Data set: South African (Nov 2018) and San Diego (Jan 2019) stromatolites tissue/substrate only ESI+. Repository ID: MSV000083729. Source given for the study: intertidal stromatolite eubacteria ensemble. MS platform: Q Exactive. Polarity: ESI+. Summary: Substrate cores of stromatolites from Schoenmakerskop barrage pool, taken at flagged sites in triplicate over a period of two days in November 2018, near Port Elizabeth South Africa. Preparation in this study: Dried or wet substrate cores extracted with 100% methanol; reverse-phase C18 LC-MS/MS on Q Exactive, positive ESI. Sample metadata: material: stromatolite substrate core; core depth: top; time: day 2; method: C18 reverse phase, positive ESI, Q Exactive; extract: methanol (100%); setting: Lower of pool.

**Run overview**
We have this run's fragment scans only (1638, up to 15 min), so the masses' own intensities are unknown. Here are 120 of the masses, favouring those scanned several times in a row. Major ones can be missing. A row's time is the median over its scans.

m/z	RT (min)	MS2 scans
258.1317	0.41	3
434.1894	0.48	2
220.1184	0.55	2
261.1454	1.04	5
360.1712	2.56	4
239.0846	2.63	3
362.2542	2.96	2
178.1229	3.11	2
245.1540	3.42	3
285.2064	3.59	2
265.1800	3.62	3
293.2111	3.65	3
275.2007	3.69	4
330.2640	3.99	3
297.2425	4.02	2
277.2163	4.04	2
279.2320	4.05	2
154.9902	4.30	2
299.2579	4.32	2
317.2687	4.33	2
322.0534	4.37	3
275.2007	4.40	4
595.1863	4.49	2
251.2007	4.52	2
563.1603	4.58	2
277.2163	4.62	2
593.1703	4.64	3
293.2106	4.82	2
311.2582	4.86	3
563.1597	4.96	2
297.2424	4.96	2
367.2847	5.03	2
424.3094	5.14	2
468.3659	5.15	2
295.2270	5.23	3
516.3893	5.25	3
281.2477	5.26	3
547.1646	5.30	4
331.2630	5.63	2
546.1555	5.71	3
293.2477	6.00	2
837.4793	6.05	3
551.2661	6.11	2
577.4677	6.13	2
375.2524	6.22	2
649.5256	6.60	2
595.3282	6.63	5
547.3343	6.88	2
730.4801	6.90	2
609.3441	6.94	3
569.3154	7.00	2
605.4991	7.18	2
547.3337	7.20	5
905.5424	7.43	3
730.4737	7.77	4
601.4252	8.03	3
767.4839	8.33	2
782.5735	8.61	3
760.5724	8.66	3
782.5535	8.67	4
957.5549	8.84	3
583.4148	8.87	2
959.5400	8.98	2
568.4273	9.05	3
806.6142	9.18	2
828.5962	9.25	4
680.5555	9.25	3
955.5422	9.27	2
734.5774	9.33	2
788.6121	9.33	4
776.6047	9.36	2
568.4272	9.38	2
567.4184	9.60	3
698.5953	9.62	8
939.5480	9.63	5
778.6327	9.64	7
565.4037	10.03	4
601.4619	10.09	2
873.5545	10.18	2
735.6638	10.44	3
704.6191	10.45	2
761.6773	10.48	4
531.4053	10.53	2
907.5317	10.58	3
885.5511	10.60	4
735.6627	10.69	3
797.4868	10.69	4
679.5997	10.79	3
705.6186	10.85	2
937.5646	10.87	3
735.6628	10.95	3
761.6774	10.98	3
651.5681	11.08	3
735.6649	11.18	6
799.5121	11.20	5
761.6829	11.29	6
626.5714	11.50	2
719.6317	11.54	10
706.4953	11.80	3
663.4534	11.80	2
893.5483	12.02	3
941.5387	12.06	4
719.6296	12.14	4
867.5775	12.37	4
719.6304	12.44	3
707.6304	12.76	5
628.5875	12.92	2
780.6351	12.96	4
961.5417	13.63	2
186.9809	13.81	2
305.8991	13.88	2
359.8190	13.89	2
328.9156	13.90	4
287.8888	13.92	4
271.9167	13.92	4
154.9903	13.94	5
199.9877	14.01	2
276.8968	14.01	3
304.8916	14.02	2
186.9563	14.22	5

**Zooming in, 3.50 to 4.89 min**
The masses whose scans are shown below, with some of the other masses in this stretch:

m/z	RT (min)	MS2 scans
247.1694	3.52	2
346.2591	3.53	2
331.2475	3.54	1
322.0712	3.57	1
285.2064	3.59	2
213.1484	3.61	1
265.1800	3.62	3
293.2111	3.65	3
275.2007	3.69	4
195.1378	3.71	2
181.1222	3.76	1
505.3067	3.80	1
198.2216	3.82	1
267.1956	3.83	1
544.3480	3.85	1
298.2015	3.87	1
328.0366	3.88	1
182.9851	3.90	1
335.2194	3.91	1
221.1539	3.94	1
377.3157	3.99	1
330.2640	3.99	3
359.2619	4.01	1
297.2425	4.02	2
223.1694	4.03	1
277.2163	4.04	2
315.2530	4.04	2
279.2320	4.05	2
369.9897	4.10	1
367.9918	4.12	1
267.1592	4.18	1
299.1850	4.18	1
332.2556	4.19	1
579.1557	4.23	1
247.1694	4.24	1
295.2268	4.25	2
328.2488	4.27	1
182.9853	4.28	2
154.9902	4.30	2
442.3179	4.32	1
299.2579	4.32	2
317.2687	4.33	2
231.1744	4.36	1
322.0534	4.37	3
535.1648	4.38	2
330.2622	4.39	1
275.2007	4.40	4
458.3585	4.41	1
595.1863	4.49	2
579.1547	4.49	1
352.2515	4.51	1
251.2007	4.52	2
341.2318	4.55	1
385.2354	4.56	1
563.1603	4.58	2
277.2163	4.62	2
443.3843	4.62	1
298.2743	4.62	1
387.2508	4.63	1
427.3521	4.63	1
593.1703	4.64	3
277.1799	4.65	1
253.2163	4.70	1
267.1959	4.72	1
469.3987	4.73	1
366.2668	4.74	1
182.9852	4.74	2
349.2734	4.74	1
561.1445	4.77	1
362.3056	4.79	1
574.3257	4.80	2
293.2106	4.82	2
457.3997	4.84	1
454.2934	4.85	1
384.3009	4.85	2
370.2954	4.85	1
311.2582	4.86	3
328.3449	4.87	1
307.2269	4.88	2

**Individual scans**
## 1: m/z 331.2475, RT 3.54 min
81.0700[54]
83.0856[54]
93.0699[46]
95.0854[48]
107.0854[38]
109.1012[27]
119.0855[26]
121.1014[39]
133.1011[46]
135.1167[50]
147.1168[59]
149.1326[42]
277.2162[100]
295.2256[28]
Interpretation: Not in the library, but it fragments like 13,14-dihydro Prostaglandin E1 (CCCCCC(O)CCC1C(O)CC(=O)C1CCCCCCC(=O)O) offset by -26.0157 = -C2H2. Formula C18H34O5, [M+H]+. The scaffold is a hypothesis.
Peak assignments: 277.2162 C18H29O2+; 149.1326 C11H17+; 147.1168 C11H15+; 135.1167 C10H15+; 133.1011 C10H13+; 121.1014 C9H13+; 119.0855 C9H11+; 109.1012 C8H13+; 107.0854 C8H11+; 95.0854 C7H11+; 93.0699 C7H9+; 83.0856 C6H11+; 81.0700 C6H9+

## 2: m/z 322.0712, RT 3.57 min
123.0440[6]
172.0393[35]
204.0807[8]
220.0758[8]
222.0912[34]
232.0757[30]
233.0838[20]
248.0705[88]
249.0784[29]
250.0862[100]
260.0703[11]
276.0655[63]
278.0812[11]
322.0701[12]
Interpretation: Likely formula C18H11NO5 ([M+H]+, ion C18H12NO5+). (p = 0.92).
Peak assignments: 322.0701 C18H12NO5+ (precursor); 278.0812 C17H12NO3+; 276.0655 C17H10NO3+; 260.0703 C17H10NO2+; 250.0862 C16H12NO2+; 249.0784 C16H11NO2+•; 248.0705 C16H10NO2+; 233.0838 C16H11NO+•; 232.0757 C16H10NO+; 222.0912 C15H12NO+; 220.0758 C15H10NO+; 204.0807 C15H10N+; 172.0393 C10H6NO2+

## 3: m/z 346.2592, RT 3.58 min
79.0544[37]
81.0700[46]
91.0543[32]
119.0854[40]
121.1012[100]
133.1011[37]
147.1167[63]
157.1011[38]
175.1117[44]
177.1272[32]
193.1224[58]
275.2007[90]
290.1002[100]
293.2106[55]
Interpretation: The ion is C18H36NO5+. (p = 0.99).
Peak assignments: 293.2106 C18H29O3+; 275.2007 C18H27O2+; 177.1272 C12H17O+; 175.1117 C12H15O+; 157.1011 C12H13+; 147.1167 C11H15+; 133.1011 C10H13+; 121.1012 C9H13+; 119.0854 C9H11+; 91.0543 C7H7+; 81.0700 C6H9+; 79.0544 C6H7+

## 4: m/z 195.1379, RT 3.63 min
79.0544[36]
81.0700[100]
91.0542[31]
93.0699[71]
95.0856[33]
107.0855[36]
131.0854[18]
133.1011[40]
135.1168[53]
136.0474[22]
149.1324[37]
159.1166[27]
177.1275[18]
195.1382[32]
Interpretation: The ion is C12H19O2+. (p = 1.00).
Peak assignments: 195.1382 C12H19O2+ (precursor); 177.1275 C12H17O+; 159.1166 C12H15+; 149.1324 C11H17+; 135.1168 C10H15+; 133.1011 C10H13+; 131.0854 C10H11+; 107.0855 C8H11+; 95.0856 C7H11+; 93.0699 C7H9+; 91.0542 C7H7+; 81.0700 C6H9+; 79.0544 C6H7+

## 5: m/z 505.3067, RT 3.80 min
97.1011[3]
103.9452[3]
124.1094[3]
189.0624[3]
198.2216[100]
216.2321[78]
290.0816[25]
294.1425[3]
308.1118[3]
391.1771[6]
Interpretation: Tentative formulas, best first: C31H41N2O4+ 0.55. Top candidate: [M+H]+ of C31H40N2O4. Assuming C31H41N2O4+: fragment formulas: 290.0816 C18H12NO3+, 216.2321 C13H30NO+, 198.2216 C13H28N+.

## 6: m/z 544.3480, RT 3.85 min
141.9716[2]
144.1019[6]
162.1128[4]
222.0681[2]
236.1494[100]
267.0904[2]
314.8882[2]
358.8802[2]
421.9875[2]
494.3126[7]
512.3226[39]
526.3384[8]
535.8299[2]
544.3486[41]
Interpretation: Formula C28H49NO9 ([M+H]+), rings plus double bonds: 5. No structure assigned.
Peak assignments: 544.3486 C28H50NO9+ (precursor); 526.3384 C28H48NO8+; 512.3226 C27H46NO8+; 494.3126 C27H44NO7+; 236.1494 C10H22NO5+; 144.1019 C7H14NO2+

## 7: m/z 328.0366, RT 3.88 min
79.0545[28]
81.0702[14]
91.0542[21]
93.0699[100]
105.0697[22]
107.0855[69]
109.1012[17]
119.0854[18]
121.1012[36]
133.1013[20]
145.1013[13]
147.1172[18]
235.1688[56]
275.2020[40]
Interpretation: Small ions: 121.1012 C9H13+, 119.0854 C9H11+, 109.1012 C8H13+, 107.0855 C8H11+, 105.0697 C8H9+, 93.0699 C7H9+, 91.0542 C7H7+, 81.0702 C6H9+, 79.0545 C6H7+. Often a marker: 91.0542 (benzyl or tropylium); isomers are possible.

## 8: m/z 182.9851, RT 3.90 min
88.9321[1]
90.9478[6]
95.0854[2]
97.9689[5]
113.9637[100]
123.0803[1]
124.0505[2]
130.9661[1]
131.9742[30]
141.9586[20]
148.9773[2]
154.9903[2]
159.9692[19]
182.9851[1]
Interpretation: Likely inorganic or metal-containing ion. (p = 0.80)

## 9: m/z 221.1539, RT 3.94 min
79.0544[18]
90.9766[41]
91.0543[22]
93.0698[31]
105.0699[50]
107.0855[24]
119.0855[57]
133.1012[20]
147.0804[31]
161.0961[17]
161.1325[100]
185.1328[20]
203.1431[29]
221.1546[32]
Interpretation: The ion is C14H21O2+. (p = 1.00).
Peak assignments: 221.1546 C14H21O2+ (precursor); 203.1431 C14H19O+; 185.1328 C14H17+; 161.1325 C12H17+; 161.0961 C11H13O+; 147.0804 C10H11O+; 133.1012 C10H13+; 119.0855 C9H11+; 107.0855 C8H11+; 105.0699 C8H9+; 93.0698 C7H9+; 91.0543 C7H7+; 79.0544 C6H7+

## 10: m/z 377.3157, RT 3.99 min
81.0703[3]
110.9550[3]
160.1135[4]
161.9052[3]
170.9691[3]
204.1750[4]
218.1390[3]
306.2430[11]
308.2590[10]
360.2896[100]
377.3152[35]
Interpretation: The ion is C23H41N2O2+. (p = 1.00).
Peak assignments: 377.3152 C23H41N2O2+ (precursor); 360.2896 C23H38NO2+; 308.2590 C19H34NO2+; 306.2430 C19H32NO2+

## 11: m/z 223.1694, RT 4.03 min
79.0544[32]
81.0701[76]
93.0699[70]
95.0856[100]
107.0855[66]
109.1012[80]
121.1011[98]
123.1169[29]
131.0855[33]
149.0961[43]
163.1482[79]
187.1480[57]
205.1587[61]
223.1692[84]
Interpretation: The ion is C14H23O2+. (p = 1.00).
Peak assignments: 223.1692 C14H23O2+ (precursor); 205.1587 C14H21O+; 187.1480 C14H19+; 163.1482 C12H19+; 149.0961 C10H13O+; 123.1169 C9H15+; 121.1011 C9H13+; 109.1012 C8H13+; 107.0855 C8H11+; 95.0856 C7H11+; 93.0699 C7H9+; 81.0701 C6H9+; 79.0544 C6H7+

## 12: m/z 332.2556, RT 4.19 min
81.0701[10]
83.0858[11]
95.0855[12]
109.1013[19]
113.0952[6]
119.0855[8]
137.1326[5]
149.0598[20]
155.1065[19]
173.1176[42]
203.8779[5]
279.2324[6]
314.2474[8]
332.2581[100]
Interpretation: Tentative formulas, best first: C16H34N3O4+ 0.38. Small ions: 173.1176 C9H17O3+, 155.1065 C9H15O2+, 137.1326 C10H17+, 119.0855 C9H11+, 109.1013 C8H13+, 95.0855 C7H11+, 83.0858 C6H11+, 81.0701 C6H9+.

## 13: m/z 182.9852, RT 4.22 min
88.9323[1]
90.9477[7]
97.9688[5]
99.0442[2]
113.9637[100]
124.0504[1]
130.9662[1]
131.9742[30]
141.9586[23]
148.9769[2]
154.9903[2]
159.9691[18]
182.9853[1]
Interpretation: Likely inorganic or metal-containing ion. (p = 0.80)

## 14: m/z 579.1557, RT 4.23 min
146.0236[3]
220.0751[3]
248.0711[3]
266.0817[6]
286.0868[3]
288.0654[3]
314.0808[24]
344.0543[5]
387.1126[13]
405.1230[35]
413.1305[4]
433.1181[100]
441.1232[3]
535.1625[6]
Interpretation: Tentative composition C36H23N2O6+. (p = 0.73).
Peak assignments: 433.1181 C27H17N2O4+; 405.1230 C26H17N2O3+; 387.1126 C26H15N2O2+; 314.0808 C20H12NO3+; 266.0817 C16H12NO3+

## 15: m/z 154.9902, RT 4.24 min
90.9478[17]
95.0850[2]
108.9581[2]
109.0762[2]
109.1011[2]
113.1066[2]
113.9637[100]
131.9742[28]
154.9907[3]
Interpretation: Likely inorganic or metal-containing ion. (p = 0.80)

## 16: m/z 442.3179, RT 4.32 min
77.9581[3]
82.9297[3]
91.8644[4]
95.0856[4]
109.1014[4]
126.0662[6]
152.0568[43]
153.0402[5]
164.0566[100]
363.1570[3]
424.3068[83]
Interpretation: Likely formula C25H39N5O2 ([M+H]+, ion C25H40N5O2+). (p = 0.86).
Peak assignments: 424.3068 C25H38N5O+; 164.0566 C6H6N5O+; 153.0402 C5H5N4O2+; 152.0568 C5H6N5O+; 126.0662 C5H8N3O+; 109.1014 C8H13+

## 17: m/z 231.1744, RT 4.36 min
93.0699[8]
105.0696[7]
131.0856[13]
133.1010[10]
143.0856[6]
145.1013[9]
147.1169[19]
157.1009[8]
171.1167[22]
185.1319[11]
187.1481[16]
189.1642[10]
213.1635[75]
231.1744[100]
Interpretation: The ion is C16H23O+. (p = 1.00).
Peak assignments: 231.1744 C16H23O+ (precursor); 213.1635 C16H21+; 189.1642 C14H21+; 187.1481 C14H19+; 185.1319 C14H17+; 171.1167 C13H15+; 157.1009 C12H13+; 147.1169 C11H15+; 145.1013 C11H13+; 143.0856 C11H11+; 133.1010 C10H13+; 131.0856 C10H11+; 105.0696 C8H9+; 93.0699 C7H9+

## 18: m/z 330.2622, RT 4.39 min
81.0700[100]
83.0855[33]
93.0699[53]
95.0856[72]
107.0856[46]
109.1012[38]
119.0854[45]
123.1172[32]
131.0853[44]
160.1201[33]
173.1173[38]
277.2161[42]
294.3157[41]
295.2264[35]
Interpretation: Small ions: 173.1173 C9H17O3+, 123.1172 C9H15+, 119.0854 C9H11+, 109.1012 C8H13+, 107.0856 C8H11+, 95.0856 C7H11+, 93.0699 C7H9+, 83.0855 C6H11+, 81.0700 C6H9+.

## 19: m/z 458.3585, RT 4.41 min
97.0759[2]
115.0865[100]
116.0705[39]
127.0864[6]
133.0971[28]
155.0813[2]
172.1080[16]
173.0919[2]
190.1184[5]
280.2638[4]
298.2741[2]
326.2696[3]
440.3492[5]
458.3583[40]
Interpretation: Likely formula C24H47N3O5 ([M+H]+, ion C24H48N3O5+). (p = 1.00). Class: Carboxylic acids and derivatives.
Ranked candidates for C24H47N3O5 [M+H]+: CCCCCCCCCCCCCCC(O)CC(=O)NCC(=O)NC(CCCN)C(=O)O (in silico): 0.22; not listed: 0.78
Peak assignments: 458.3583 C24H48N3O5+ (precursor); 440.3492 C24H46N3O4+; 190.1184 C7H16N3O3+; 172.1080 C7H14N3O2+; 133.0971 C5H13N2O2+; 127.0864 C6H11N2O+; 116.0705 C5H10NO2+; 115.0865 C5H11N2O+

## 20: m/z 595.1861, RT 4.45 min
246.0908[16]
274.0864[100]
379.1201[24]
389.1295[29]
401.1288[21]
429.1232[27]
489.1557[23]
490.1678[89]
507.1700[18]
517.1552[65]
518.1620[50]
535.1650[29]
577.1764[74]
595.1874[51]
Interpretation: Likely formula C37H26N2O6 ([M+H]+, ion C37H27N2O6+). (p = 0.88).
Peak assignments: 595.1874 C37H27N2O6+ (precursor); 577.1764 C37H25N2O5+; 535.1650 C35H23N2O4+; 518.1620 C35H22N2O3+•; 517.1552 C35H21N2O3+; 507.1700 C34H23N2O3+; 490.1678 C34H22N2O2+•; 489.1557 C31H23NO5+•; 429.1232 C28H17N2O3+; 401.1288 C27H17N2O2+; 389.1295 C26H17N2O2+; 379.1201 C25H17NO3+•; 274.0864 C18H12NO2+; 246.0908 C17H12NO+

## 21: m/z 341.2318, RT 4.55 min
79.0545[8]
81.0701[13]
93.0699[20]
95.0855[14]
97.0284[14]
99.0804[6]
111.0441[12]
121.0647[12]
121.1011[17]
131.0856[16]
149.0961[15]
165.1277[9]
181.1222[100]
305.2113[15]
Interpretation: The ion is C19H33O5+. (p = 0.97).
Peak assignments: 305.2113 C19H29O3+; 181.1222 C11H17O2+; 165.1277 C11H17O+; 149.0961 C10H13O+; 131.0856 C10H11+; 121.1011 C9H13+; 121.0647 C8H9O+; 111.0441 C6H7O2+; 99.0804 C6H11O+; 97.0284 C5H5O2+; 95.0855 C7H11+; 93.0699 C7H9+; 81.0701 C6H9+; 79.0545 C6H7+

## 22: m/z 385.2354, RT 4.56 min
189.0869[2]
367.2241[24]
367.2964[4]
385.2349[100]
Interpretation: The ion is C22H34NaO4+. (p = 0.91).
Peak assignments: 385.2349 C22H34NaO4+ (precursor); 367.2241 C22H32NaO3+

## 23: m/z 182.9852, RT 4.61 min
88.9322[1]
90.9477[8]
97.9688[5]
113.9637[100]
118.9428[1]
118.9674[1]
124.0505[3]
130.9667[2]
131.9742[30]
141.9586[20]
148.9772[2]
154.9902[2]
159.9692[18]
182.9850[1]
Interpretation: Likely inorganic or metal-containing ion. (p = 0.80)

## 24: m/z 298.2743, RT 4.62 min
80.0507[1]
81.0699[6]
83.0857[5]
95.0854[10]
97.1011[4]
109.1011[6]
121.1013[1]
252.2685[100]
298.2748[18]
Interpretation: Likely formula C18H35NO2 ([M+H]+, ion C18H36NO2+). (p = 0.94).
Ranked candidates for C18H35NO2 [M+H]+: 2-aminooctadec-9-enoic acid, CCCCCCCCC=CCCCCCCC(N)C(=O)O: 0.41; 6-dodecylpiperidine-2-carboxylic acid, CCCCCCCCCCCCC1CCCC(C(=O)O)N1: 0.06; not listed: 0.53
Peak assignments: 298.2748 C18H36NO2+ (precursor); 252.2685 C17H34N+; 109.1011 C8H13+; 95.0854 C7H11+; 83.0857 C6H11+; 81.0699 C6H9+

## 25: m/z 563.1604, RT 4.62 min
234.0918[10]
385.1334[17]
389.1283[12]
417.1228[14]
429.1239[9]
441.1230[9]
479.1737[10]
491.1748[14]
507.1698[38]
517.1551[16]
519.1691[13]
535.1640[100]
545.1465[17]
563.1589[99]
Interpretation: Tentative composition C36H23N2O5+. (p = 0.62).
Peak assignments: 563.1589 C36H23N2O5+ (precursor); 535.1640 C35H23N2O4+; 519.1691 C35H23N2O3+; 517.1551 C35H21N2O3+; 507.1698 C34H23N2O3+; 491.1748 C34H23N2O2+; 479.1737 C33H23N2O2+; 441.1230 C29H17N2O3+; 429.1239 C28H17N2O3+; 417.1228 C27H17N2O3+; 389.1283 C26H17N2O2+; 385.1334 C27H17N2O+; 234.0918 C16H12NO+

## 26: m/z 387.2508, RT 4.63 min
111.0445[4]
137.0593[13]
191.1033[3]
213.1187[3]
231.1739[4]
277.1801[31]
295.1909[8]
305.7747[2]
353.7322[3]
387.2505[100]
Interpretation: Tentative composition C22H36NaO4+. (p = 0.73).
Peak assignments: 387.2505 C22H36NaO4+ (precursor); 295.1909 C17H27O4+; 277.1801 C17H25O3+; 231.1739 C16H23O+; 191.1033 C10H16NaO2+; 137.0593 C8H9O2+; 111.0445 C6H7O2+

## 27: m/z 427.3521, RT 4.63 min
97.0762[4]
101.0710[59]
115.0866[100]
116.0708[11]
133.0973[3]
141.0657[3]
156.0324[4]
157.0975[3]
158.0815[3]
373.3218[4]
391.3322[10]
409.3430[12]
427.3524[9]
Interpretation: Likely formula C24H46N2O4 ([M+H]+, ion C24H47N2O4+). (p = 0.97). Class: Carboxylic acids and derivatives.
Peak assignments: 427.3524 C24H47N2O4+ (precursor); 409.3430 C24H45N2O3+; 391.3322 C24H43N2O2+; 116.0708 C5H10NO2+; 115.0866 C5H11N2O+; 101.0710 C4H9N2O+

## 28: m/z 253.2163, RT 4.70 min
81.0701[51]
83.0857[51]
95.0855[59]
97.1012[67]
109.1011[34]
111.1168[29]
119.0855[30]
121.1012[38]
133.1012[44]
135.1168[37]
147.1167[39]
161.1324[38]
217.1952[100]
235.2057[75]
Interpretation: The ion is C16H29O2+. (p = 1.00). Class: Fatty Acyls.
Peak assignments: 235.2057 C16H27O+; 217.1952 C16H25+; 135.1168 C10H15+; 133.1012 C10H13+; 121.1012 C9H13+; 119.0855 C9H11+; 111.1168 C8H15+; 109.1011 C8H13+; 97.1012 C7H13+; 95.0855 C7H11+; 83.0857 C6H11+; 81.0701 C6H9+

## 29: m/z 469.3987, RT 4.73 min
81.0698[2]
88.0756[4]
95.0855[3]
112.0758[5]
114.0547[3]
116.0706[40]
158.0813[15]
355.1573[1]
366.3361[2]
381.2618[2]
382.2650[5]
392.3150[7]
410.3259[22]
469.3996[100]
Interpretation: Tentative formulas, best first: C27H53N2O4+ 0.53. Top candidate: [M+H]+ of C27H52N2O4. Assuming C27H53N2O4+: fragments: 410.3259 C24H44NO4+, 392.3150 C24H42NO3+, 158.0813 C7H12NO3+, 116.0706 C5H10NO2+, 114.0547 C5H8NO2+, 112.0758 C6H10NO+, 95.0855 C7H11+, 88.0756 C4H10NO+, 81.0698 C6H9+. Mass differences fit C3H9N to 410.3259.

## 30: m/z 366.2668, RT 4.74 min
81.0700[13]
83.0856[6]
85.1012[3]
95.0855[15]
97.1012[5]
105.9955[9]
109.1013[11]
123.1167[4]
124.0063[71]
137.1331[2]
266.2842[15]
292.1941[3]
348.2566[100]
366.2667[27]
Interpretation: Likely formula C18H39NO4S ([M+H]+, ion C18H40NO4S+). (p = 0.98). Class: Organic sulfonic acids and derivatives.
Ranked candidates for C18H39NO4S [M+H]+: 2-amino-3-hydroxy-octadecane-1-sulfonate, CCCCCCCCCCCCCCCC(O)C(N)CS(=O)(=O)O: 0.49; not listed: 0.51
Peak assignments: 366.2667 C18H40NO4S+ (precursor); 348.2566 C18H38NO3S+; 266.2842 C18H36N+; 124.0063 C2H6NO3S+; 109.1013 C8H13+; 105.9955 C2H4NO2S+; 97.1012 C7H13+; 95.0855 C7H11+; 83.0856 C6H11+; 81.0700 C6H9+

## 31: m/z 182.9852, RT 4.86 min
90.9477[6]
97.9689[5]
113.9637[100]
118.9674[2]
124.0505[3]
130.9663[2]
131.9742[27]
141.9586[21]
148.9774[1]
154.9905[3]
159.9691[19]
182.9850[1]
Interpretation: Likely inorganic or metal-containing ion. (p = 0.80)

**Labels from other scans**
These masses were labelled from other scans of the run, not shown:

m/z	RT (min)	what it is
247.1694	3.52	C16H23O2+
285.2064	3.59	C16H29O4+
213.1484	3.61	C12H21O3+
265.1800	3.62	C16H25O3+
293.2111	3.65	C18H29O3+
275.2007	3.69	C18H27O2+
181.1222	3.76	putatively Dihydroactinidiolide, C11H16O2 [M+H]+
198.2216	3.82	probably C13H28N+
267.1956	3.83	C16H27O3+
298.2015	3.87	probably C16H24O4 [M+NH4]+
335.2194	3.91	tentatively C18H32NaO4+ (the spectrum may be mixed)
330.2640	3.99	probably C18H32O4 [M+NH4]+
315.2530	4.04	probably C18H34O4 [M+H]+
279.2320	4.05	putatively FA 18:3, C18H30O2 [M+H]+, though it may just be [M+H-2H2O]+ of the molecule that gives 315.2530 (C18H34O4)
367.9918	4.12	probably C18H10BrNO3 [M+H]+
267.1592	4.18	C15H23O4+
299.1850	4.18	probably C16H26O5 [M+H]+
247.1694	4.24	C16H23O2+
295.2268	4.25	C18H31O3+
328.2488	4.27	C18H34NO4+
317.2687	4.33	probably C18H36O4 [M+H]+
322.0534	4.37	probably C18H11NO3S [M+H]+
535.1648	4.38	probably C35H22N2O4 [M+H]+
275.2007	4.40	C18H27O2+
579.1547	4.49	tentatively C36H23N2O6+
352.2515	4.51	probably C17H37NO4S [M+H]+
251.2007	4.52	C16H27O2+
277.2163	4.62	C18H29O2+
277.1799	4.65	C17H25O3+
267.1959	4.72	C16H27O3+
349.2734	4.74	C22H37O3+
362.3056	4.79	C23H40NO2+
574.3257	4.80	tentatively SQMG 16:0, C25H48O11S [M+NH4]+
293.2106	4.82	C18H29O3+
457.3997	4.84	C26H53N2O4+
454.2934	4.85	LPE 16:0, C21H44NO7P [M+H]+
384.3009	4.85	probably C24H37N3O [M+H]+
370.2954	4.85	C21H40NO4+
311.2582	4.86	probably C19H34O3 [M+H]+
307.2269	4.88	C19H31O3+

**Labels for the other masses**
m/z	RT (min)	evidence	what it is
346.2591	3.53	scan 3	C18H36NO5+
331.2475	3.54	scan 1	probably C18H34O5 [M+H]+
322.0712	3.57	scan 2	probably C18H11NO5 [M+H]+
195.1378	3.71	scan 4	C12H19O2+
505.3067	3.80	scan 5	unknown
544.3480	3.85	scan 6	probably C28H49NO9 [M+H]+
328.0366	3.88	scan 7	unknown
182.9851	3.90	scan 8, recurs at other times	probably an inorganic or metal-containing ion (perhaps background, or a peak's tail)
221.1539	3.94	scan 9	C14H21O2+
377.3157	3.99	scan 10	C23H41N2O2+
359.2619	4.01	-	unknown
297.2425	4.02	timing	probably [M+H-H2O]+ of the molecule that gives 315.2530 (C18H34O4)
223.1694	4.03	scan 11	C14H23O2+
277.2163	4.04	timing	probably [M+H-2H2O]+ of the molecule that gives 330.2640 (C18H32O4)
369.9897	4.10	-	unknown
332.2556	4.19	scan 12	unknown
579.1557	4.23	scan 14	tentatively C36H23N2O6+
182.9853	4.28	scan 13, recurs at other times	probably an inorganic or metal-containing ion (perhaps background, or a peak's tail)
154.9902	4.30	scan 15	probably an inorganic or metal-containing ion
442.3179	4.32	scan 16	probably C25H39N5O2 [M+H]+
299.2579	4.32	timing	probably [M+H-H2O]+ of the molecule that gives 317.2687 (C18H36O4)
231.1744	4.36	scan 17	C16H23O+
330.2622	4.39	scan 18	unknown
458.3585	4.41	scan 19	probably C24H47N3O5 [M+H]+
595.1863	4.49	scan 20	probably C37H26N2O6 [M+H]+
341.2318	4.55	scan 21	C19H33O5+
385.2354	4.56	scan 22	C22H34NaO4+
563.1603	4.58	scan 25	tentatively C36H23N2O5+
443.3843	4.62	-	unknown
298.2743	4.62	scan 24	probably C18H35NO2 [M+H]+
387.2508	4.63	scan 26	tentatively C22H36NaO4+
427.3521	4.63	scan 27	probably C24H46N2O4 [M+H]+
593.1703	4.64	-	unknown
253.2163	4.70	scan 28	C16H29O2+
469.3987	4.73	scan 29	unknown
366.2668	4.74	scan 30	probably C18H39NO4S [M+H]+
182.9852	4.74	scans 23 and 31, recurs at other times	probably an inorganic or metal-containing ion (perhaps background, or a peak's tail)
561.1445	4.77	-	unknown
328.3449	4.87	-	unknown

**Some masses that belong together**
- At 3.99 min, 2 masses probably come from one molecule, C18H32O4: 330.2640 [M+NH4]+ and 277.2163 [M+H-2H2O]+.
- At 4.04 min, 2 masses probably come from one molecule, C18H34O4: 315.2530 [M+H]+ and 297.2425 [M+H-H2O]+.
- At 4.33 min, 2 masses probably come from one molecule, C18H36O4: 317.2687 [M+H]+ and 299.2579 [M+H-H2O]+.